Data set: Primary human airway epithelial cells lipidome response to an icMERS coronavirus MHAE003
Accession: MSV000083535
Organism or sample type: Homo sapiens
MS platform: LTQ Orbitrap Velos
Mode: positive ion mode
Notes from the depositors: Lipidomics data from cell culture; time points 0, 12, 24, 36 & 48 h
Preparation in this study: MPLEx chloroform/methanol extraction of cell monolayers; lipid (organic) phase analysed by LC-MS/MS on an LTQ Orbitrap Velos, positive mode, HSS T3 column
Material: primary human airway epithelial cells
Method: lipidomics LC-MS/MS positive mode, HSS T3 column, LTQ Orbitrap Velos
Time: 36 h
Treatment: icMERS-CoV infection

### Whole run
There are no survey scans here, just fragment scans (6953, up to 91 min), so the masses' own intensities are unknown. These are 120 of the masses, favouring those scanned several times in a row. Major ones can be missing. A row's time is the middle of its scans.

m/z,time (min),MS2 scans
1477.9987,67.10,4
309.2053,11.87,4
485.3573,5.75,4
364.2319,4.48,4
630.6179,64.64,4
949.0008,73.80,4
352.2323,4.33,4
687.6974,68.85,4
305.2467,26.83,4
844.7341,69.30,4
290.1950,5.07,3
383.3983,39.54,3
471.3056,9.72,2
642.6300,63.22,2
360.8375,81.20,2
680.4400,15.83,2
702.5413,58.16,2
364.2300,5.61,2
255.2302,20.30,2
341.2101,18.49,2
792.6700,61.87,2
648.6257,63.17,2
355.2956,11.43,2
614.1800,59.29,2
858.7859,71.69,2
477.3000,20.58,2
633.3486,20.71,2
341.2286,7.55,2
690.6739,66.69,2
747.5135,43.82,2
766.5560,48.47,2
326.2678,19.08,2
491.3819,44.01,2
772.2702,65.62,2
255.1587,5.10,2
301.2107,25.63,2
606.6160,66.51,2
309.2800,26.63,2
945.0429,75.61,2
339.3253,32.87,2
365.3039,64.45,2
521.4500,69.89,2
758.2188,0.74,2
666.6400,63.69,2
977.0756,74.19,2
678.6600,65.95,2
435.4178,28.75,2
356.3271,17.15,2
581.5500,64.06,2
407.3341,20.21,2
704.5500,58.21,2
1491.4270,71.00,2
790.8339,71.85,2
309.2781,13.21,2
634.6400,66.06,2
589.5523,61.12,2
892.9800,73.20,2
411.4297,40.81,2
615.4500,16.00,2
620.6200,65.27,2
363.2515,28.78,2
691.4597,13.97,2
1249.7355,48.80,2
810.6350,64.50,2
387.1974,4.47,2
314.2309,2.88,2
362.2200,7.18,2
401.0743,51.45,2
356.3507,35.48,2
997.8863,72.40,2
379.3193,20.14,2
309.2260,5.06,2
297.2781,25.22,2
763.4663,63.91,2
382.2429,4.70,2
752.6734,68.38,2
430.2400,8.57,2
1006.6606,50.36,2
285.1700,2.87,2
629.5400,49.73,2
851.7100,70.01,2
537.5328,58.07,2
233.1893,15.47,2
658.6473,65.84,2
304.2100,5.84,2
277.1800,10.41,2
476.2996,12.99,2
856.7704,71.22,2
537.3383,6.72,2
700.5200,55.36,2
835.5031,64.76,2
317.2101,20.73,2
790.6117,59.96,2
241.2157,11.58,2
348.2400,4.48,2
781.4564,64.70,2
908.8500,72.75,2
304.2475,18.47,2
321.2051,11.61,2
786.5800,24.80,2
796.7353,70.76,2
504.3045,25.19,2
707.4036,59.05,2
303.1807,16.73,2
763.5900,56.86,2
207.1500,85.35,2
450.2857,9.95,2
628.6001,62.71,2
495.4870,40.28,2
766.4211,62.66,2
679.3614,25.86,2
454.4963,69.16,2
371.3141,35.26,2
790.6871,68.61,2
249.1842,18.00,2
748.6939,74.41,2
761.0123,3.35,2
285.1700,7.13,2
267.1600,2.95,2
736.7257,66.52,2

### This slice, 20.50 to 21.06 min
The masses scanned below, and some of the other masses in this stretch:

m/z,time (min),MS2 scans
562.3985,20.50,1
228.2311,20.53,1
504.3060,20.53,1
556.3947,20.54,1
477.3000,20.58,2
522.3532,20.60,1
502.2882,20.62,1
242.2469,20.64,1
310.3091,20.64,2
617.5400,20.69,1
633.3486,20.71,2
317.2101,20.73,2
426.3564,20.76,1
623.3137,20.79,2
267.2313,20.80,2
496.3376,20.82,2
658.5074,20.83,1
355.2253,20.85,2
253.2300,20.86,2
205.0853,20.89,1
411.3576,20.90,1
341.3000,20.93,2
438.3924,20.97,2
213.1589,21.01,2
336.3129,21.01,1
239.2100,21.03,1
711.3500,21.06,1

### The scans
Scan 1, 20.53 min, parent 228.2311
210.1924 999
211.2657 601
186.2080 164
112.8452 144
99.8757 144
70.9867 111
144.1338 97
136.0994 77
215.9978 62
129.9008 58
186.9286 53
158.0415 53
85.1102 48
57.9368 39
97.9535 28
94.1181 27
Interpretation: Tentative composition C14H30NO+. Much of the strong signal is not assigned to this ion.

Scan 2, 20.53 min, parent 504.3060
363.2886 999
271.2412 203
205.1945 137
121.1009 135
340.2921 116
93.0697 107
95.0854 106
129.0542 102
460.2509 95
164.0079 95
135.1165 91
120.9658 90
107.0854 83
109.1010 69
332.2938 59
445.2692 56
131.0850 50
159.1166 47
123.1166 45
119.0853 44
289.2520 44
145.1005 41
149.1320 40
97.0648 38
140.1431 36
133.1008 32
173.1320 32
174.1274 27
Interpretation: Level 3: LPE 20:3 | C25H46NO7P | [M+H]+.
Fragment ions: 445.2692 C23H42O6P+ (C2H5NO lost); 363.2886 C23H39O3+ (C2H8NO4P lost); 332.2938 C22H38NO+ (C3H9O6P lost); 289.2520 C20H33O+; 271.2412 C20H31+; 205.1945 C15H25+; 159.1166 C12H15+; 149.1320 C11H17+; 145.1005 C11H13+; 135.1165 C10H15+; 131.0850 C10H11+; 129.0542 C6H9O3+; 123.1166 C9H15+; 121.1009 C9H13+; 119.0853 C9H11+; 109.1010 C8H13+; 107.0854 C8H11+; 95.0854 C7H11+; 93.0697 C7H9+

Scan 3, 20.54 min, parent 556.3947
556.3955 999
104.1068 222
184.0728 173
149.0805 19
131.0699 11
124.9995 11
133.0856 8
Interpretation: By mass alone: 131.0699 C6H11O3+, 104.1068 C5H14NO+. Tentative formulas, best first: C27H59NO8P+, score 0.37.

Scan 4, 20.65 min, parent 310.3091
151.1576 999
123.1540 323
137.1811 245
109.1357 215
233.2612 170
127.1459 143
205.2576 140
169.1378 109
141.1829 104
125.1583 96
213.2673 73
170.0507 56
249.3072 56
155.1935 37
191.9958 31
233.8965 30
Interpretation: Ion formula C20H40NO+; adduct and structure open. This scan alone may not settle the call. Much of the strong signal is not assigned to this ion.

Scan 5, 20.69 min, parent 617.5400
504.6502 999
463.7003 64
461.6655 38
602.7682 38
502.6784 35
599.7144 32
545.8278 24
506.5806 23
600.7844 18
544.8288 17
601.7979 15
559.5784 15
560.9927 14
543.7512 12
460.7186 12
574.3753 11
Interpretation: Reads as inorganic or metal-containing ion.

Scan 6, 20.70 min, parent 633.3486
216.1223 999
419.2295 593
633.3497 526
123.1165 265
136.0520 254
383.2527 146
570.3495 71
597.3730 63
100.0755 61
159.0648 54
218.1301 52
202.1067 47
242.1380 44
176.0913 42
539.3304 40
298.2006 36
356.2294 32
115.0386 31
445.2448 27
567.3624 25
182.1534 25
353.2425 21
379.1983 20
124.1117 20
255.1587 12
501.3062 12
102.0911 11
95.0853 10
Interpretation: By mass alone: 123.1165 C9H15+, 100.0755 C5H10NO+.

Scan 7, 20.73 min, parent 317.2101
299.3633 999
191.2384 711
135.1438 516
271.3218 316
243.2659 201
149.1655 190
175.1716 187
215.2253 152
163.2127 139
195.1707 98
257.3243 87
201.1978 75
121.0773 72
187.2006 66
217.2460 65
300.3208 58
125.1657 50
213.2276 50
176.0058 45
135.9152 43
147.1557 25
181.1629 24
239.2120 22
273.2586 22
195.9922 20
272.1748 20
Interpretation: Ion formula C20H29O3+; adduct and structure open. This scan alone may not settle the call. Much of the strong signal is not assigned to this ion.

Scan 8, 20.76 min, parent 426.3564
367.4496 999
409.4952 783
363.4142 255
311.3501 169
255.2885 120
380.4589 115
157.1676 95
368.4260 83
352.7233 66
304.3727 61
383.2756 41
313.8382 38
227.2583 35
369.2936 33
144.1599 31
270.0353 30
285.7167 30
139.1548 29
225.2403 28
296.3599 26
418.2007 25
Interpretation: Tentative composition C25H48NO4+. This scan alone may not settle the call. Much of the strong signal is not assigned to this ion.

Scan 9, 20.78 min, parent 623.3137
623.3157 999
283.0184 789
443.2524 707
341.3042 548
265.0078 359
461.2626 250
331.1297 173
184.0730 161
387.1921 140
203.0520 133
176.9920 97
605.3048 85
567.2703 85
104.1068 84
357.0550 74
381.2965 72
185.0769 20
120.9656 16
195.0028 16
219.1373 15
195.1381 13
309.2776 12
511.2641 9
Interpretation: Likely the lipid LPI 18:0 (C27H53O12P, [M+Na]+).
Fragment ions: 623.3157 C27H53NaO12P+ (precursor); 605.3048 C27H51NaO11P+ (H2O lost); 461.2626 C21H43NaO7P+ (C6H10O5 lost); 443.2524 C21H41NaO6P+ (C6H12O6 lost); 381.2965 C21H42NaO4+; 357.0550 C9H19NaO11P+; 341.3042 C21H41O3+; 283.0184 C6H13NaO9P+; 265.0078 C6H11NaO8P+; 203.0520 C6H12NaO6+; 176.9920 C3H7NaO5P+

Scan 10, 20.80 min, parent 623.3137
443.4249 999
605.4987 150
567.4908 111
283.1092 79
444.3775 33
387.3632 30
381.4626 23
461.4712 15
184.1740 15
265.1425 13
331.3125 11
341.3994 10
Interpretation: Ion formula C27H53NaO12P+; adduct and structure open. This scan alone may not settle the call. Much of the strong signal is not assigned to this ion.

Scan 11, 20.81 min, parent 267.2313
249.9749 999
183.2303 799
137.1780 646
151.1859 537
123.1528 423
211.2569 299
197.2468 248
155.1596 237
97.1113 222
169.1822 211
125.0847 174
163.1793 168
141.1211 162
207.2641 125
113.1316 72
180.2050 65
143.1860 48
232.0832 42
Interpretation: Ion formula C17H31O2+; adduct and structure open. This scan alone may not settle the call. Much of the strong signal is not assigned to this ion.

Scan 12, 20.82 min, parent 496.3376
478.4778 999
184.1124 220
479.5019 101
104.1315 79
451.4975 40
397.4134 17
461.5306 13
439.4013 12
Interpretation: Tentative composition C24H51NO7P+. Much of the strong signal is not assigned to this ion.

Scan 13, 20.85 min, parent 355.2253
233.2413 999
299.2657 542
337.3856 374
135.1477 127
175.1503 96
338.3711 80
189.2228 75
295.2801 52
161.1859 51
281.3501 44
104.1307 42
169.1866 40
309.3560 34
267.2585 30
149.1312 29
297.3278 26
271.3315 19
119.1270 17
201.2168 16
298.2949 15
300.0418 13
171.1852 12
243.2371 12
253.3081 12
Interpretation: Ion formula C23H31O3+; adduct and structure open. This scan alone may not settle the call. Much of the strong signal is not assigned to this ion.

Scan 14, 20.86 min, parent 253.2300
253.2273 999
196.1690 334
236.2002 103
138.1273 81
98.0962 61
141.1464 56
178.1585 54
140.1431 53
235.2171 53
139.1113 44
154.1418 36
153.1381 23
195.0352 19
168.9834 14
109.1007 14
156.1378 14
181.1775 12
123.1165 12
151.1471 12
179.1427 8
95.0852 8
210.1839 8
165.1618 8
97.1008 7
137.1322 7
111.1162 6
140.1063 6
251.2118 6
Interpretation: Unknown.

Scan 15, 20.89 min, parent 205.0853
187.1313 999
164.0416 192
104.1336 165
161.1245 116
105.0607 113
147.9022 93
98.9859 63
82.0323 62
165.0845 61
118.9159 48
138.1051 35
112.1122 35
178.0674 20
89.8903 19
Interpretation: Ion formula C12H13O3+; adduct and structure open. This scan alone may not settle the call. Much of the strong signal is not assigned to this ion.

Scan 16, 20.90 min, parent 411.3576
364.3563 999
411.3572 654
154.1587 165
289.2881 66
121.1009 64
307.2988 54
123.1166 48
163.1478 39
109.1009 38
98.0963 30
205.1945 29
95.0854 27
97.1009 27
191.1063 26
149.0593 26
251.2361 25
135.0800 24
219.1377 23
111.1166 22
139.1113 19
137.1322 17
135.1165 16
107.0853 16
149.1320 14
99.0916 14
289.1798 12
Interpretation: By mass alone: 154.1587 C10H20N+, 121.1009 C9H13+. Tentative formulas, best first: C24H47N2O3+, score 0.43.

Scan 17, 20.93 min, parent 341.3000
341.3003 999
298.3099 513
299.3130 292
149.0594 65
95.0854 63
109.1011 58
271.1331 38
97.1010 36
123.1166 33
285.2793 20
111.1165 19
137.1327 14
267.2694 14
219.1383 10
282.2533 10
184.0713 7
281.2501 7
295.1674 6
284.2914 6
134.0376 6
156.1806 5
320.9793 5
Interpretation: By mass alone: 123.1166 C9H15+, 109.1011 C8H13+, 97.1010 C7H13+, 95.0854 C7H11+.

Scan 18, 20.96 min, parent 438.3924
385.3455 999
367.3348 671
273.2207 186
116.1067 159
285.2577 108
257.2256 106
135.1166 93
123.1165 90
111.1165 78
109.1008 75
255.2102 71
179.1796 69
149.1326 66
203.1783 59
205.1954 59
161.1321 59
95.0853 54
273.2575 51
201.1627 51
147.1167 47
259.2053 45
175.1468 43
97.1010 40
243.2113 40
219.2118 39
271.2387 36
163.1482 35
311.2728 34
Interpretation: C27H52NO3+; most likely C27H48O3 as [M+NH4]+. No structure assigned.
Candidates for C27H48O3 [M+NH4]+, with the chance of each: Cholestane-3,5,6-triol, CC(C)CCCC(C)C1CCC2C3CC(O)C4(O)CC(O)CCC4(C)C3CCC12C 7%; 5beta-Cholestane-3beta,7alpha,25-triol, CC(CCCC(C)(C)O)C1CCC2C3C(O)CC4CC(O)CCC4(C)C3CCC12C 4%; 5beta-cholestane-3alpha,7alpha,12alpha-triol, CC(C)CCCC(C)C1CCC2C3C(O)CC4CC(O)CCC4(C)C3CC(O)C12C 4%; something else 85%
Fragment ions: 385.3455 C27H45O+ (2 H2O + NH3 lost); 367.3348 C27H43+; 205.1954 C15H25+; 203.1783 C15H23+; 201.1627 C15H21+; 179.1796 C13H23+; 175.1468 C13H19+; 161.1321 C12H17+; 149.1326 C11H17+; 147.1167 C11H15+; 135.1166 C10H15+; 123.1165 C9H15+; 111.1165 C8H15+; 109.1008 C8H13+; 95.0853 C7H11+

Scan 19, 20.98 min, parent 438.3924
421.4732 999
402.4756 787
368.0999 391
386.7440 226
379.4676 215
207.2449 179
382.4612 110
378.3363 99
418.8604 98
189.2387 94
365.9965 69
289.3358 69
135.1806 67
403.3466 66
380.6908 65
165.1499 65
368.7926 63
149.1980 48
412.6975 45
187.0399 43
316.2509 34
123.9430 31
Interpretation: Ion formula C27H52NO3+; adduct and structure open. This scan alone may not settle the call. Much of the strong signal is not assigned to this ion.

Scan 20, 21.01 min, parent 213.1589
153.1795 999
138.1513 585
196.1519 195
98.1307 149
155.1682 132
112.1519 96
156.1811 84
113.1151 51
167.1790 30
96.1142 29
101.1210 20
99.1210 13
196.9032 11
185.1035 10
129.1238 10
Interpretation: Tentative composition C11H21N2O2+. Much of the strong signal is not assigned to this ion.

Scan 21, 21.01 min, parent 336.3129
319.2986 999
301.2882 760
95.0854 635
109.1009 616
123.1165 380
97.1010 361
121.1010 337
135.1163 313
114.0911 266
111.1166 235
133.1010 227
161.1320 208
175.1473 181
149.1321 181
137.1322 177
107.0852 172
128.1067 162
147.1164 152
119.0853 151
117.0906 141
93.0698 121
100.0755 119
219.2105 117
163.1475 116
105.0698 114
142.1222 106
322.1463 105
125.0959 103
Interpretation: By mass alone: 135.1163 C10H15+, 133.1010 C10H13+, 128.1067 C7H14NO+, 125.0959 C8H13O+, 123.1165 C9H15+, 121.1010 C9H13+, 119.0853 C9H11+, 117.0906 C6H13O2+, 114.0911 C6H12NO+, 111.1166 C8H15+, 109.1009 C8H13+, 107.0852 C8H11+, 105.0698 C8H9+, 100.0755 C5H10NO+, 97.1010 C7H13+, 95.0854 C7H11+, 93.0698 C7H9+.

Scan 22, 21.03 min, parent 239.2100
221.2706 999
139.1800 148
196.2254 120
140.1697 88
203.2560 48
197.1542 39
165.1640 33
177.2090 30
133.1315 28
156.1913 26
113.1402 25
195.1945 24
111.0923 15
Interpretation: Tentative composition C14H27N2O+. This scan alone may not settle the call. Much of the strong signal is not assigned to this ion.

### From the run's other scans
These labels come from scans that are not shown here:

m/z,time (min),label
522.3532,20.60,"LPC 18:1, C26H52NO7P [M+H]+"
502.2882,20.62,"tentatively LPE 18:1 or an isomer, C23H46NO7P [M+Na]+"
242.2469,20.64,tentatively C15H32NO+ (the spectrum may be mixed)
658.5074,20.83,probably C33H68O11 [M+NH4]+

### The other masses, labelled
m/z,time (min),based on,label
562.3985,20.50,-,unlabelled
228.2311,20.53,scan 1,tentatively C14H30NO+ (the spectrum may be mixed)
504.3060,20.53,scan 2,"LPE 20:3, C25H46NO7P [M+H]+"
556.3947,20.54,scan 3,unlabelled
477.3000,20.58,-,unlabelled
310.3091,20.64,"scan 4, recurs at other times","probably C20H40NO+ (the spectrum may be mixed) (perhaps background, or a peak's tail)"
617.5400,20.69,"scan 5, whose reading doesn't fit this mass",unlabelled
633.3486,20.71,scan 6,unlabelled
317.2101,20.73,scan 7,probably C20H29O3+ (the spectrum may be mixed)
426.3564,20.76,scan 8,tentatively C25H48NO4+ (the spectrum may be mixed)
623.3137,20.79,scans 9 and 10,"likely LPI 18:0, C27H53O12P [M+Na]+"
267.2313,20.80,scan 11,probably C17H31O2+ (the spectrum may be mixed)
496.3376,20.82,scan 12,tentatively C24H51NO7P+ (the spectrum may be mixed)
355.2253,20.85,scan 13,probably C23H31O3+ (the spectrum may be mixed)
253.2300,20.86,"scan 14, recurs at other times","unlabelled (perhaps background, or a peak's tail)"
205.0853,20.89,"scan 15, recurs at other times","probably C12H13O3+ (the spectrum may be mixed) (perhaps background, or a peak's tail)"
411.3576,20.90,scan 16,unlabelled
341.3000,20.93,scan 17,unlabelled
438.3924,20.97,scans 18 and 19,probably C27H48O3 [M+NH4]+
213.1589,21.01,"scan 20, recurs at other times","tentatively C11H21N2O2+ (the spectrum may be mixed) (perhaps background, or a peak's tail)"
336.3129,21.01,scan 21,unlabelled
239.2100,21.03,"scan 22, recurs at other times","tentatively C14H27N2O+ (the spectrum may be mixed) (perhaps background, or a peak's tail)"
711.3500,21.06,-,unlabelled